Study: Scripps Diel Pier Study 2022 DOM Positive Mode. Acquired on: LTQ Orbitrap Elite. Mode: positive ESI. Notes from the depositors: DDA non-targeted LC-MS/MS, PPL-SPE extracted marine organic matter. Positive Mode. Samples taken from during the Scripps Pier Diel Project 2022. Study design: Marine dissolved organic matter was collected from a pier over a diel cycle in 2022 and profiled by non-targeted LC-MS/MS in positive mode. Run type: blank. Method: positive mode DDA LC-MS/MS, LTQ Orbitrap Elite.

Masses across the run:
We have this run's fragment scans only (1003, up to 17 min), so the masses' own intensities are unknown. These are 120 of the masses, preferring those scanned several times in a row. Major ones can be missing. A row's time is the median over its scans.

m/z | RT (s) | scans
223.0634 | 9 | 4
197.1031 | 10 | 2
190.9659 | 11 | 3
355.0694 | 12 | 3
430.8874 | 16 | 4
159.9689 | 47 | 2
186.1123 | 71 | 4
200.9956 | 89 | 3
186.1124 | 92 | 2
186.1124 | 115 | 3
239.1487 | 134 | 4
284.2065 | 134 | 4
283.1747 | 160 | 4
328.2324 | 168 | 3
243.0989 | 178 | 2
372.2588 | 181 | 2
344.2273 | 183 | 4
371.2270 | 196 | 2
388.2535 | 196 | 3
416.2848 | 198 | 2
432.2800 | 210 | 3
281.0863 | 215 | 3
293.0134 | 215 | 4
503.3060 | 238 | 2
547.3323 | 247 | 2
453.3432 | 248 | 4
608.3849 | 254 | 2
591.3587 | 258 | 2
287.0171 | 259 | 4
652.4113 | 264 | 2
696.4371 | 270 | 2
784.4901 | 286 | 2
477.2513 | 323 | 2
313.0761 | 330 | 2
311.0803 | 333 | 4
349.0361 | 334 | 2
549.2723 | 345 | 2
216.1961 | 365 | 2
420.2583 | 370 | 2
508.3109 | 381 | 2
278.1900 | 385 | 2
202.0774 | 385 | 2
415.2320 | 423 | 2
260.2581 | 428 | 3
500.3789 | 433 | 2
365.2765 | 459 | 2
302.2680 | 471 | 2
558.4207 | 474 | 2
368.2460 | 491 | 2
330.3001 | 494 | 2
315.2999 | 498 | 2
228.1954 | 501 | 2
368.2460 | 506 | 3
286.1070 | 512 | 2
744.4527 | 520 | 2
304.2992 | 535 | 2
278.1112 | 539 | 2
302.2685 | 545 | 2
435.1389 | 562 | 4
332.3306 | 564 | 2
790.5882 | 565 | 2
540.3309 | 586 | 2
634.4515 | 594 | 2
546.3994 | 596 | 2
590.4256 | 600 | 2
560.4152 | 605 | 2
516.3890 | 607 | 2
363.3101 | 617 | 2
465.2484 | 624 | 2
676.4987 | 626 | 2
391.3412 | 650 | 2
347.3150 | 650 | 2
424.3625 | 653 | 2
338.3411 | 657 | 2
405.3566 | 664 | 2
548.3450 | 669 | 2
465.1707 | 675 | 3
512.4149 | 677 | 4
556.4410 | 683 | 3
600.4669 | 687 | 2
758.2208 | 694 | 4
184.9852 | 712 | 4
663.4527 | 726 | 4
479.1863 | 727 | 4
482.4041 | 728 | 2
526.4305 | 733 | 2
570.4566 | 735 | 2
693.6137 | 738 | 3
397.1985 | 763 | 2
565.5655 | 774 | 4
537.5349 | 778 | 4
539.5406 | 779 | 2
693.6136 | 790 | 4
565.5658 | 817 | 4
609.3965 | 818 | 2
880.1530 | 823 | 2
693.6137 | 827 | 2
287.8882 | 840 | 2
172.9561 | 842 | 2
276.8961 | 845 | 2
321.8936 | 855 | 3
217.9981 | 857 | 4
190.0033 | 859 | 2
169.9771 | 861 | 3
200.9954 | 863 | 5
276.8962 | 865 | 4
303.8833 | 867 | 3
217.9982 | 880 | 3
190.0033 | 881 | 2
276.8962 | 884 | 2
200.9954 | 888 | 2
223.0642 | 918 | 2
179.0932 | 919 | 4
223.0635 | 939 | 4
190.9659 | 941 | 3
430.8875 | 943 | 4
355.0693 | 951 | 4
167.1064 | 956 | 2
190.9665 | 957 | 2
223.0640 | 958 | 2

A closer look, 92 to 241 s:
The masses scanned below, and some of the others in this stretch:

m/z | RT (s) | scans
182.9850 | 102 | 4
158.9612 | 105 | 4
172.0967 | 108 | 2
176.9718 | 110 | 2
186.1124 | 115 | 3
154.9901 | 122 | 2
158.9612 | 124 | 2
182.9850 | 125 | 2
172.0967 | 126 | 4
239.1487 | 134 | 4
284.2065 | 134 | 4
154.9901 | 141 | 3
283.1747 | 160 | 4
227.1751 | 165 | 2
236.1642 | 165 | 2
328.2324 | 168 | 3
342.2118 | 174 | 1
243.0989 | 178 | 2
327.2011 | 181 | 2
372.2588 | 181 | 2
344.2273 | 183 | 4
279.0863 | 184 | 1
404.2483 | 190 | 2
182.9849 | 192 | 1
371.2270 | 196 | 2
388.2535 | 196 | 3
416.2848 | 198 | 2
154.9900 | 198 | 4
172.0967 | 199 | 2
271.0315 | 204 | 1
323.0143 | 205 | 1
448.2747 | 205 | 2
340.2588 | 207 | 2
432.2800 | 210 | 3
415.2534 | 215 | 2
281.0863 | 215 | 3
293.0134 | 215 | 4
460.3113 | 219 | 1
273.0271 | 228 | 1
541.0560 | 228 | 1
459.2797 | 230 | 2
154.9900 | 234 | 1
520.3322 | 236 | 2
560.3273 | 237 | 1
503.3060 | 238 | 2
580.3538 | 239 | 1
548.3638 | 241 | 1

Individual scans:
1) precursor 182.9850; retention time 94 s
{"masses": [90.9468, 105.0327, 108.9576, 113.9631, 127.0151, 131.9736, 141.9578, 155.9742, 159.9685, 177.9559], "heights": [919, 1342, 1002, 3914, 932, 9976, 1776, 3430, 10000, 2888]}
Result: Likely inorganic or metal-containing ion.

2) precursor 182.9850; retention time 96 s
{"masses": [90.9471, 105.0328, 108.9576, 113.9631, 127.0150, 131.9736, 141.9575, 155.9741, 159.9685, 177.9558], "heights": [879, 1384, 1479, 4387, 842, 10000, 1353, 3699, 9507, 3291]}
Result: Likely inorganic or metal-containing ion.

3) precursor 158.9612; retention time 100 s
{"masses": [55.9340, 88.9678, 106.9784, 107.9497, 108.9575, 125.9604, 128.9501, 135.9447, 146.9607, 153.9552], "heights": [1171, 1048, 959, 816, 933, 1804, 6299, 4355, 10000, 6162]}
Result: Likely inorganic or metal-containing ion.

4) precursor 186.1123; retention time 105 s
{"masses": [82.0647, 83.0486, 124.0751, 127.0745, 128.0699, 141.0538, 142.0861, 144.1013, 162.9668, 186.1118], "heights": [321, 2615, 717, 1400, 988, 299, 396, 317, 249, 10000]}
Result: Ion formula C9H16NO3+; adduct and structure open.
Assigned peaks: 82.0647 C5H8N+ | 83.0486 C5H7O+ | 124.0751 C7H10NO+ | 127.0745 C7H11O2+ | 128.0699 C6H10NO2+ | 141.0538 C7H9O3+ | 142.0861 C7H12NO2+ | 144.1013 C7H14NO2+ | 186.1118 precursor

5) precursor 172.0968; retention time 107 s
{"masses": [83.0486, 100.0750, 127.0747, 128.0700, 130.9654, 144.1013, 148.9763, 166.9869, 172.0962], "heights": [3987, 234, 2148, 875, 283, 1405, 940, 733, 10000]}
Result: Ion C8H14NO3+, likely [M+H]+ of C8H13NO3; structure open.
Assigned peaks: 83.0486 C5H7O+ | 100.0750 C5H10NO+ | 127.0747 C7H11O2+ | 128.0700 C6H10NO2+ | 144.1013 C7H14NO2+ | 172.0962 precursor
Possible structures for C8H13NO3 [M+H]+ (probability): 1,4-dioxa-8-azaspiro[4.5]decane-8-carbaldehyde, O=CN1CCC2(CC1)OCCO2, p=0.36 | 1,4-dioxa-9-azaspiro[4.5]decane-9-carbaldehyde, O=CN1CCCC2(C1)OCCO2, p=0.07 | something else, p=0.57

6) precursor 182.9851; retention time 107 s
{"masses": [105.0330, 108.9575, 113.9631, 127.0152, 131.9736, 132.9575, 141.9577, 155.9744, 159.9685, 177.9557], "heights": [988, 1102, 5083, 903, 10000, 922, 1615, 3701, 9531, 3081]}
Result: Likely inorganic or metal-containing ion.

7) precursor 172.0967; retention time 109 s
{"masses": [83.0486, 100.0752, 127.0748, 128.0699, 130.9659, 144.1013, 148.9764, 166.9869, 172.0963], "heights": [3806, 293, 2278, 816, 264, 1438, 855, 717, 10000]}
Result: Ion C8H14NO3+, likely [M+H]+ of C8H13NO3; structure open.
Assigned peaks: 83.0486 C5H7O+ | 100.0752 C5H10NO+ | 127.0748 C7H11O2+ | 128.0699 C6H10NO2+ | 144.1013 C7H14NO2+ | 172.0963 precursor
Possible structures for C8H13NO3 [M+H]+ (probability): 1,4-dioxa-8-azaspiro[4.5]decane-8-carbaldehyde, O=CN1CCC2(CC1)OCCO2, p=0.36 | 1,4-dioxa-9-azaspiro[4.5]decane-9-carbaldehyde, O=CN1CCCC2(C1)OCCO2, p=0.07 | something else, p=0.57

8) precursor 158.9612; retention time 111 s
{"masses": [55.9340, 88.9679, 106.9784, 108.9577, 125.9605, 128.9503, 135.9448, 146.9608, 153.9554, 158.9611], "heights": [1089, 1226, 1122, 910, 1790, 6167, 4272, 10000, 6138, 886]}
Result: Likely inorganic or metal-containing ion.

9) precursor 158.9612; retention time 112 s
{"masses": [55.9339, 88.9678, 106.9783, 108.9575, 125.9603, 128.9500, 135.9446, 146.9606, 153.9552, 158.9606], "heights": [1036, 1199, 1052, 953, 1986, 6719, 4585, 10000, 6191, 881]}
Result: Likely inorganic or metal-containing ion.

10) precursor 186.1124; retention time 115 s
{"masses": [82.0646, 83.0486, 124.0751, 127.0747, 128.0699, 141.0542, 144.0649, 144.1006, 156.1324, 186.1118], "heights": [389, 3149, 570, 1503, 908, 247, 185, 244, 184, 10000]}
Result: Ion C9H16NO3+, likely [M+H]+ of C9H15NO3; structure open.
Assigned peaks: 82.0646 C5H8N+ | 83.0486 C5H7O+ | 124.0751 C7H10NO+ | 127.0747 C7H11O2+ | 128.0699 C6H10NO2+ | 141.0542 C7H9O3+ | 144.0649 C6H10NO3+ | 144.1006 C7H14NO2+ | 186.1118 precursor
Possible structures for C9H15NO3 [M+H]+ (probability): 1-(1,4-dioxa-8-azaspiro[4.5]decan-8-yl)ethanone, CC(=O)N1CCC2(CC1)OCCO2, p=0.50 | something else, p=0.50

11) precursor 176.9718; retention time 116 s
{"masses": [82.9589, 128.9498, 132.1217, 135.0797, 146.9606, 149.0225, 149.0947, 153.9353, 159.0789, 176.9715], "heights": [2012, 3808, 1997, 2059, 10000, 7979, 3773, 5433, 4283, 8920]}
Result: Mass differences fit CH2O to 146.9606.

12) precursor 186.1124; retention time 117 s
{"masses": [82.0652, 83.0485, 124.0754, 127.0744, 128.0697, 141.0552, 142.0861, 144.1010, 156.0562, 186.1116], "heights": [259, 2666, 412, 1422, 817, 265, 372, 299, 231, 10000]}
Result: Ion C9H16NO3+, likely [M+H]+ of C9H15NO3; structure open.
Assigned peaks: 82.0652 C5H8N+ | 83.0485 C5H7O+ | 124.0754 C7H10NO+ | 127.0744 C7H11O2+ | 128.0697 C6H10NO2+ | 142.0861 C7H12NO2+ | 144.1010 C7H14NO2+ | 186.1116 precursor
Possible structures for C9H15NO3 [M+H]+ (probability): 1-(1,4-dioxa-8-azaspiro[4.5]decan-8-yl)ethanone, CC(=O)N1CCC2(CC1)OCCO2, p=0.50 | something else, p=0.50

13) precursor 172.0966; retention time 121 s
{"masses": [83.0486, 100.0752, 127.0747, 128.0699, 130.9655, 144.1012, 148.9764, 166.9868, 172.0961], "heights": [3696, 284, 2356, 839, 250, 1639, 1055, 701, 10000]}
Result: Ion C8H14NO3+, likely [M+H]+ of C8H13NO3; structure open.
Assigned peaks: 83.0486 C5H7O+ | 100.0752 C5H10NO+ | 127.0747 C7H11O2+ | 128.0699 C6H10NO2+ | 144.1012 C7H14NO2+ | 172.0961 precursor
Possible structures for C8H13NO3 [M+H]+ (probability): 1,4-dioxa-8-azaspiro[4.5]decane-8-carbaldehyde, O=CN1CCC2(CC1)OCCO2, p=0.36 | 1,4-dioxa-9-azaspiro[4.5]decane-9-carbaldehyde, O=CN1CCCC2(C1)OCCO2, p=0.07 | something else, p=0.57

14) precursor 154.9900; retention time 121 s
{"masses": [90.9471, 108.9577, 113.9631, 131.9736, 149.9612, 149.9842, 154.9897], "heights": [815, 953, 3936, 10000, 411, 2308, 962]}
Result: Likely inorganic or metal-containing ion.

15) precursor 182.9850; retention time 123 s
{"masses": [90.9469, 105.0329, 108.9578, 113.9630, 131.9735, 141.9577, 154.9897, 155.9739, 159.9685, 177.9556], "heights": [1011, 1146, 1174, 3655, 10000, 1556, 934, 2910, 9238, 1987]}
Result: Likely inorganic or metal-containing ion.

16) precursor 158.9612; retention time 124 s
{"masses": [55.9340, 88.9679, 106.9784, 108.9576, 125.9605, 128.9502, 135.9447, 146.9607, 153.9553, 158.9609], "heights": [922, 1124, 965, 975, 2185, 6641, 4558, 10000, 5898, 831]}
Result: Likely inorganic or metal-containing ion.

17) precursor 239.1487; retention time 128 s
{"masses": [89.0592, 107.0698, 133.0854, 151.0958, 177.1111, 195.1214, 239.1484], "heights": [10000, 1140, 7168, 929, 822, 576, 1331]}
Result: Ion formula C10H23O6+; adduct and structure open. May be an in-source fragment.
Assigned peaks: 89.0592 C4H9O2+ | 107.0698 C4H11O3+ | 151.0958 C6H15O4+ | 177.1111 C8H17O4+ | 195.1214 C8H19O5+ | 239.1484 precursor

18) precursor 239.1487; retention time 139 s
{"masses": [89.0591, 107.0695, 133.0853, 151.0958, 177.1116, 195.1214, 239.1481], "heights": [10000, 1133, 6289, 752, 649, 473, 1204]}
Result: Ion formula C10H23O6+; adduct and structure open. May be an in-source fragment.
Assigned peaks: 89.0591 C4H9O2+ | 107.0695 C4H11O3+ | 151.0958 C6H15O4+ | 177.1116 C8H17O4+ | 195.1214 C8H19O5+ | 239.1481 precursor

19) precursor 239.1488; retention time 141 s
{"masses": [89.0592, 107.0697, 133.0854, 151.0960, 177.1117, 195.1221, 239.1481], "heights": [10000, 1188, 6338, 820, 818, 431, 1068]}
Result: Ion formula C10H23O6+; adduct and structure open. May be an in-source fragment.
Assigned peaks: 89.0592 C4H9O2+ | 107.0697 C4H11O3+ | 151.0960 C6H15O4+ | 177.1117 C8H17O4+ | 195.1221 C8H19O5+ | 239.1481 precursor

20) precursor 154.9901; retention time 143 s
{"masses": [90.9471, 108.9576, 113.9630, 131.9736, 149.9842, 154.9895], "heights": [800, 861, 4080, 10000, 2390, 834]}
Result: Likely inorganic or metal-containing ion.

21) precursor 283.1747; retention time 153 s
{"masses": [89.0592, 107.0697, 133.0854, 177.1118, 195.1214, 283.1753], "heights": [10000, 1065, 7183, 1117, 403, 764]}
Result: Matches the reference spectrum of Hexaethylene glycol. Formula C12H26O7, ion [M+H]+, structure OCCOCCOCCOCCOCCOCCO.
Assigned peaks: 89.0592 C4H9O2+ (*CCOCCO) | 177.1118 C8H17O4+ (*CCOCCOCCOCCO) | 195.1214 C8H19O5+ (*OCCOCCOCCOCCO) | 283.1753 precursor

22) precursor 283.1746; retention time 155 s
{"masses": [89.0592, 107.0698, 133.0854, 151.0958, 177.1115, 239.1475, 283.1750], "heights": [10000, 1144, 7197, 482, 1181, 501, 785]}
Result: Putatively Hexaethylene glycol (C12H26O7, [M+H]+): OCCOCCOCCOCCOCCOCCO.
Assigned peaks: 89.0592 C4H9O2+ (*CCOCCO) | 151.0958 C6H15O4+ (*OCCOCCOCCO) | 177.1115 C8H17O4+ (*CCOCCOCCOCCO) | 239.1475 C10H23O6+ | 283.1750 precursor

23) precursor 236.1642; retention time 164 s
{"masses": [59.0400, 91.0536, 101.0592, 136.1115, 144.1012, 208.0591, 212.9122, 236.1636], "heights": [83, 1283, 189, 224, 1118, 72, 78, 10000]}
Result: Ion C14H22NO2+, likely [M]+ of C14H22NO2; structure open.
Assigned peaks: 91.0536 C7H7+ | 101.0592 C5H9O2+ | 136.1115 C9H14N+ | 144.1012 C7H14NO2+ | 236.1636 precursor
Possible structures for C14H22NO2 [M]+ (probability): C[N+](C)(CCCCC(=O)O)Cc1ccccc1 (in silico), p=0.17 | something else, p=0.83

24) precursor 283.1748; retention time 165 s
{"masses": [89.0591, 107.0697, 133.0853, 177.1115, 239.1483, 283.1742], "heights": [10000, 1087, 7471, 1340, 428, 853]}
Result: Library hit: Hexaethylene glycol; C12H26O7; [M+H]+; OCCOCCOCCOCCOCCOCCO.
Assigned peaks: 89.0591 C4H9O2+ (*CCOCCO) | 177.1115 C8H17O4+ (*CCOCCOCCOCCO) | 239.1483 C10H23O6+ | 283.1742 precursor

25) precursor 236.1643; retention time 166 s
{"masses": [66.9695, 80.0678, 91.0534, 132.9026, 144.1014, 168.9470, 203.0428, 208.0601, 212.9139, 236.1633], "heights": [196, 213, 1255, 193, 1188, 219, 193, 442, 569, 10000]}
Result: Ion formula C14H22NO2+; adduct and structure open.
Assigned peaks: 91.0534 C7H7+ | 144.1014 C7H14NO2+ | 236.1633 precursor
Possible structures for C14H21NO2 [M+H]+ (probability): [1-(2-phenylmethoxyethyl)pyrrolidin-3-yl]methanol, OCC1CCN(CCOCc2ccccc2)C1, p=0.20 | something else, p=0.80

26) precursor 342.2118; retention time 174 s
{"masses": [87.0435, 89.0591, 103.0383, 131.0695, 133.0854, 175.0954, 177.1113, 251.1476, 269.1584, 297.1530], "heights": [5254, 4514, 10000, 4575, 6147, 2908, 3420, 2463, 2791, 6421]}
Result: [M+NH4]+ of C14H28O8; a weak lead is CCOC(=O)COCCOCCOCCOCCOCCO or something close to it.
Assigned peaks: 87.0435 C4H7O2+ | 89.0591 C4H9O2+ | 103.0383 C4H7O3+ | 131.0695 C6H11O3+ | 175.0954 C8H15O4+ | 177.1113 C8H17O4+ | 251.1476 C11H23O6+ | 269.1584 C11H25O7+ | 297.1530 C12H25O8+
Possible structures for C14H28O8 [M+NH4]+ (probability): CCOC(=O)COCCOCCOCCOCCOCCO, p=0.42 | something else, p=0.58

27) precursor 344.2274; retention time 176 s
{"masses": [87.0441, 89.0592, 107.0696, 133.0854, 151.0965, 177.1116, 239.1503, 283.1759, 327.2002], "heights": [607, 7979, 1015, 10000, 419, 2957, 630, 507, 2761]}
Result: C14H30O8, seen as [M+NH4]+; assigned to heptaethylene glycol, OCCOCCOCCOCCOCCOCCOCCO. Class: Organooxygen compounds.
Assigned peaks: 87.0441 C4H7O2+ | 89.0592 C4H9O2+ (*CCOCCO) | 107.0696 C4H11O3+ (*OCCOCCO) | 151.0965 C6H15O4+ (*OCCOCCOCCO) | 177.1116 C8H17O4+ (*CCOCCOCCOCCO) | 327.2002 C14H31O8+
Possible structures for C14H30O8 [M+NH4]+ (probability): heptaethylene glycol, OCCOCCOCCOCCOCCOCCOCCO, p=0.95 | something else, p=0.05

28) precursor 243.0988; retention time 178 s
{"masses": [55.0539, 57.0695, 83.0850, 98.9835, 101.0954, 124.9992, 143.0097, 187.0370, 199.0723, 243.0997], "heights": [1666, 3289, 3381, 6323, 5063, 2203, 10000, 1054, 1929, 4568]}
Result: [M+H]+ of C8H19O6P; best candidate, uncertain: 2-butoxyethyl 2-hydroxyethyl hydrogen phosphate, CCCCOCCOP(=O)(O)OCCO.
Assigned peaks: 55.0539 C4H7+ | 57.0695 C4H9+ | 83.0850 C6H11+ | 98.9835 H4O4P+ | 101.0954 C6H13O+ | 124.9992 C2H6O4P+ | 143.0097 C2H8O5P+ | 199.0723 C6H16O5P+ | 243.0997 precursor
Possible structures for C8H19O6P [M+H]+ (probability): 2-butoxyethyl 2-hydroxyethyl hydrogen phosphate, CCCCOCCOP(=O)(O)OCCO, p=0.69 | 2-(2-butoxyethoxy)ethyl dihydrogen phosphate, CCCCOCCOCCOP(=O)(O)O, p=0.05 | something else, p=0.26

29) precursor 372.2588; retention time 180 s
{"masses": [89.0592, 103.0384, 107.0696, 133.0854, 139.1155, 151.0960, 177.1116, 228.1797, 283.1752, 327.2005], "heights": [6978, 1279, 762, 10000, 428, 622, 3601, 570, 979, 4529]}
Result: Ion C16H38NO8+, likely [M+NH4]+ of C16H34O8; structure open. Class: Organooxygen compounds.
Assigned peaks: 89.0592 C4H9O2+ | 103.0384 C4H7O3+ | 107.0696 C4H11O3+ | 151.0960 C6H15O4+ | 177.1116 C8H17O4+ | 327.2005 C14H31O8+

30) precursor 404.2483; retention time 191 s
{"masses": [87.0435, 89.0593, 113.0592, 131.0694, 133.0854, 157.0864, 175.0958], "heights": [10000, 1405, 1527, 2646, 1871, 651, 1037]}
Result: Fragments with one fitting formula: 131.0694 C6H11O3+, 113.0592 C6H9O2+, 89.0593 C4H9O2+, 87.0435 C4H7O2+.

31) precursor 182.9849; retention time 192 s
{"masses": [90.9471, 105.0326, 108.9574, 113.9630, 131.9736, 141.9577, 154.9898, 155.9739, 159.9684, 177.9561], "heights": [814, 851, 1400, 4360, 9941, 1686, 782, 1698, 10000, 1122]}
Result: Likely inorganic or metal-containing ion.

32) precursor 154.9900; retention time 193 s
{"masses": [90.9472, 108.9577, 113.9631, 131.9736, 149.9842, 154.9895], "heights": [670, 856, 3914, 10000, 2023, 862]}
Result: Likely inorganic or metal-containing ion.

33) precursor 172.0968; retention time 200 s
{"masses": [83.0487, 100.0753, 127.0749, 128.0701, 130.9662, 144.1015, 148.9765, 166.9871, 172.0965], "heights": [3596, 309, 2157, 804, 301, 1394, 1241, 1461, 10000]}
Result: Tentative composition C8H14NO3+.
Assigned peaks: 83.0487 C5H7O+ | 100.0753 C5H10NO+ | 127.0749 C7H11O2+ | 128.0701 C6H10NO2+ | 144.1015 C7H14NO2+ | 172.0965 precursor
Possible structures for C8H13NO3 [M+H]+ (probability): 1,4-dioxa-8-azaspiro[4.5]decane-8-carbaldehyde, O=CN1CCC2(CC1)OCCO2, p=0.30 | something else, p=0.70

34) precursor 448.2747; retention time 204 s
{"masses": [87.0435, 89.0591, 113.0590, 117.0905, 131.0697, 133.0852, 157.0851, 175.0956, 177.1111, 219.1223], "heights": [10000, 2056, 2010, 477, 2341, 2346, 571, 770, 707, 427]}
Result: Tentative composition C18H42NO11+.
Assigned peaks: 87.0435 C4H7O2+ | 89.0591 C4H9O2+ | 113.0590 C6H9O2+ | 117.0905 C6H13O2+ | 131.0697 C6H11O3+ | 157.0851 C8H13O3+ | 175.0956 C8H15O4+ | 177.1111 C8H17O4+ | 219.1223 C10H19O5+

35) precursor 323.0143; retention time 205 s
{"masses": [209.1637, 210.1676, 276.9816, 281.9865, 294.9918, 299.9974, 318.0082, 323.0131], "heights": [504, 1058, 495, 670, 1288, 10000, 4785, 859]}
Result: Likely iron adduct ion: FeC12H15N2O3S+.

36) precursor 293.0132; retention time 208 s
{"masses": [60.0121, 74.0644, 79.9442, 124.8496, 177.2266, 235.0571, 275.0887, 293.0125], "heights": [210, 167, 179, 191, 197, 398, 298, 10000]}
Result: Ion formula C9H10N4NaO2S2+; adduct and structure open. Another ion of the same compound would help confirm this.

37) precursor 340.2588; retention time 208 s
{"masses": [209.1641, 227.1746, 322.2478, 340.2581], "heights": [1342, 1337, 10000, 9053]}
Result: [M+H]+ of C18H33N3O3, probably O=C1CCCCCNC(=O)CCCCCNC(=O)CCCCCN1.
Assigned peaks: 209.1641 C12H21N2O+ | 227.1746 C12H23N2O2+ | 322.2478 C18H32N3O2+ | 340.2581 precursor
Possible structures for C18H33N3O3 [M+H]+ (probability): O=C1CCCCCNC(=O)CCCCCNC(=O)CCCCCN1, p=0.75 | something else, p=0.25

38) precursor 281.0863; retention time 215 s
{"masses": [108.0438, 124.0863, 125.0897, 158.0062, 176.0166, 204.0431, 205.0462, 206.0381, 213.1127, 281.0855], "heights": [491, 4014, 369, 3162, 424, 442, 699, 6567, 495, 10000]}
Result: Fragments with one fitting formula: 124.0863 C6H10N3+, 108.0438 C6H6NO+.

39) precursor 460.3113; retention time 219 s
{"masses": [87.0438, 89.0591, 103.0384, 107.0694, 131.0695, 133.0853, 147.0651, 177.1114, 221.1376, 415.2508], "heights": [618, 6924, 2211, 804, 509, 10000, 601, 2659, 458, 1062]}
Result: [M+NH4]+ of C20H42O10; best candidate, uncertain: PEG-10EO, CCOCCOCCOCCOCCOCCOCCOCCOCCOCCO. Class: Organooxygen compounds.
Assigned peaks: 87.0438 C4H7O2+ | 89.0591 C4H9O2+ | 103.0384 C4H7O3+ | 107.0694 C4H11O3+ | 131.0695 C6H11O3+ | 147.0651 C6H11O4+ | 177.1114 C8H17O4+ | 221.1376 C10H21O5+ | 415.2508 C18H39O10+
Possible structures for C20H42O10 [M+NH4]+ (probability): PEG-10EO, CCOCCOCCOCCOCCOCCOCCOCCOCCOCCO, p=0.53 | something else, p=0.47

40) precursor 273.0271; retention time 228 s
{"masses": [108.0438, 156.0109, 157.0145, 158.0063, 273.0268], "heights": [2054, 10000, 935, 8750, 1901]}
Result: [M+H]+ of C9H10N4O2S2, probably sulfamethizole, Cc1nnc(NS(=O)(=O)c2ccc(N)cc2)s1. The selected precursor is its M+2 isotope peak.

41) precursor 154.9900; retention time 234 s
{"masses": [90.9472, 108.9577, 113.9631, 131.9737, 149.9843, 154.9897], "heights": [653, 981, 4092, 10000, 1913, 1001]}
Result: Likely inorganic or metal-containing ion.

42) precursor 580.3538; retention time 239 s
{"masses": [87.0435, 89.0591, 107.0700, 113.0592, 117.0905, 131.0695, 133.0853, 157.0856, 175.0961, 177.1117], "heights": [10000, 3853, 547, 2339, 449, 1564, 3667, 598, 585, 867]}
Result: Tentative composition C24H54NO14+. Class: Organooxygen compounds.
Assigned peaks: 87.0435 C4H7O2+ | 89.0591 C4H9O2+ | 107.0700 C4H11O3+ | 113.0592 C6H9O2+ | 117.0905 C6H13O2+ | 131.0695 C6H11O3+ | 157.0856 C8H13O3+ | 175.0961 C8H15O4+ | 177.1117 C8H17O4+
Possible structures for C24H50O14 [M+NH4]+ (probability): OCCOCCOCCOCCOCCOCCOCCOCCOCCOCCOCCOCCOO, p=0.20 | OCCOCCOCCOCCOCCOCCOOCCOCCOCCOCCOCCOCCO, p=0.04 | something else, p=0.76

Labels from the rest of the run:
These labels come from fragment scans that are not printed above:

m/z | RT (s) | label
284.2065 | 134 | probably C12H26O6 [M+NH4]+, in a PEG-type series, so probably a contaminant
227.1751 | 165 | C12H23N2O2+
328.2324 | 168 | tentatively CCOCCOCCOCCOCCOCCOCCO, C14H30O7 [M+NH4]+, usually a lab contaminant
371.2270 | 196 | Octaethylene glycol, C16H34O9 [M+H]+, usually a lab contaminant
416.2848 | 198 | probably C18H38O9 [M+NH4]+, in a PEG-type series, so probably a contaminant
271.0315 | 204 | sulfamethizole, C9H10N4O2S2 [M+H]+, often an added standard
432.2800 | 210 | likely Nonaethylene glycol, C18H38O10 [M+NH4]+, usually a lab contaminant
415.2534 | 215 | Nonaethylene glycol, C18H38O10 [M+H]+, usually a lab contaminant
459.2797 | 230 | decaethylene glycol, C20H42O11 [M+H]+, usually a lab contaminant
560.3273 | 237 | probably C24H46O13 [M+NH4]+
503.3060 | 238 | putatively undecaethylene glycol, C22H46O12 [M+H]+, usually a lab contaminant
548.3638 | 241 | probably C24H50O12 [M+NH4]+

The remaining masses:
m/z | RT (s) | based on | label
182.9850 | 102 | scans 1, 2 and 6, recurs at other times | probably an inorganic or metal-containing ion (perhaps background, or a peak's tail)
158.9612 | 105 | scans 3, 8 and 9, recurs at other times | probably an inorganic or metal-containing ion (perhaps background, or a peak's tail)
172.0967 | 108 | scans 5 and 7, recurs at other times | probably C8H13NO3 [M+H]+ (perhaps background, or a peak's tail)
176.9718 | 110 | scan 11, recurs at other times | unlabelled (perhaps background, or a peak's tail)
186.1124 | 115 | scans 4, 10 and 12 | probably C9H15NO3 [M+H]+
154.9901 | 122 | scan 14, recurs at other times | probably an inorganic or metal-containing ion (perhaps background, or a peak's tail)
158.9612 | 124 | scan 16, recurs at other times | probably an inorganic or metal-containing ion (perhaps background, or a peak's tail)
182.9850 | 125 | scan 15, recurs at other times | probably an inorganic or metal-containing ion (perhaps background, or a peak's tail)
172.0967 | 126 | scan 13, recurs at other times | probably C8H13NO3 [M+H]+ (perhaps background, or a peak's tail)
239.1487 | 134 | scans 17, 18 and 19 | C10H23O6+, in a PEG-type series, so probably a contaminant
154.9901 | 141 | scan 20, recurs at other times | probably an inorganic or metal-containing ion (perhaps background, or a peak's tail)
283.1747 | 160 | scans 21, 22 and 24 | putatively Hexaethylene glycol, C12H26O7 [M+H]+, usually a lab contaminant
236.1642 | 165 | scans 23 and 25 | probably C14H22NO2 [M]+
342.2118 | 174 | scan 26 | tentatively CCOC(=O)COCCOCCOCCOCCOCCO or an isomer, C14H28O8 [M+NH4]+, usually a lab contaminant
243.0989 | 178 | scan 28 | tentatively 2-butoxyethyl 2-hydroxyethyl hydrogen phosphate, C8H19O6P [M+H]+, usually a lab contaminant
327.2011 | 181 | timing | probably [M+H]+ of the molecule that gives 344.2273 (heptaethylene glycol), usually a lab contaminant
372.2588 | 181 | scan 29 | probably C16H34O8 [M+NH4]+, in a PEG-type series, so probably a contaminant
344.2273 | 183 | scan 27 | heptaethylene glycol, C14H30O8 [M+NH4]+, usually a lab contaminant
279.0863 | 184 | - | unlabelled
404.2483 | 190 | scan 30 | unlabelled
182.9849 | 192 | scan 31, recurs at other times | probably an inorganic or metal-containing ion (perhaps background, or a peak's tail)
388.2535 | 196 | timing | probably [M+NH4]+ of the molecule that gives 371.2270 (Octaethylene glycol), usually a lab contaminant
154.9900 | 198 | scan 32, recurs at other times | probably an inorganic or metal-containing ion (perhaps background, or a peak's tail)
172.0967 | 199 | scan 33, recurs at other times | tentatively C8H14NO3+ (perhaps background, or a peak's tail)
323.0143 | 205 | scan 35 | probably an iron adduct ion
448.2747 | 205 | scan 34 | tentatively C18H42NO11+
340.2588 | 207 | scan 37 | likely O=C1CCCCCNC(=O)CCCCCNC(=O)CCCCCN1, C18H33N3O3 [M+H]+, usually a lab contaminant
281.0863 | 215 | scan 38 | unlabelled
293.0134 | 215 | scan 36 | probably C9H10N4NaO2S2+
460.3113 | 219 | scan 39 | tentatively PEG-10EO, C20H42O10 [M+NH4]+, usually a lab contaminant
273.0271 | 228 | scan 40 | perhaps an isotope peak of C9H11N4O2S2+
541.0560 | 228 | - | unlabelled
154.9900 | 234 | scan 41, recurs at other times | probably an inorganic or metal-containing ion (perhaps background, or a peak's tail)
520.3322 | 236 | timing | probably [M+NH4]+ of the molecule that gives 503.3060 (putatively undecaethylene glycol), usually a lab contaminant
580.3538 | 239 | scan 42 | tentatively C24H54NO14+

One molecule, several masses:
- At 183 s, 2 masses probably come from one molecule, heptaethylene glycol (C14H30O8), usually a lab contaminant: 344.2273 [M+NH4]+ and 327.2011 [M+H]+.
- At 196 s, 2 masses probably come from one molecule, Octaethylene glycol (C16H34O9), usually a lab contaminant: 371.2270 [M+H]+ and 388.2535 [M+NH4]+.
- At 238 s, 2 masses probably come from one molecule, putatively undecaethylene glycol (C22H46O12), usually a lab contaminant: 503.3060 [M+H]+ and 520.3322 [M+NH4]+.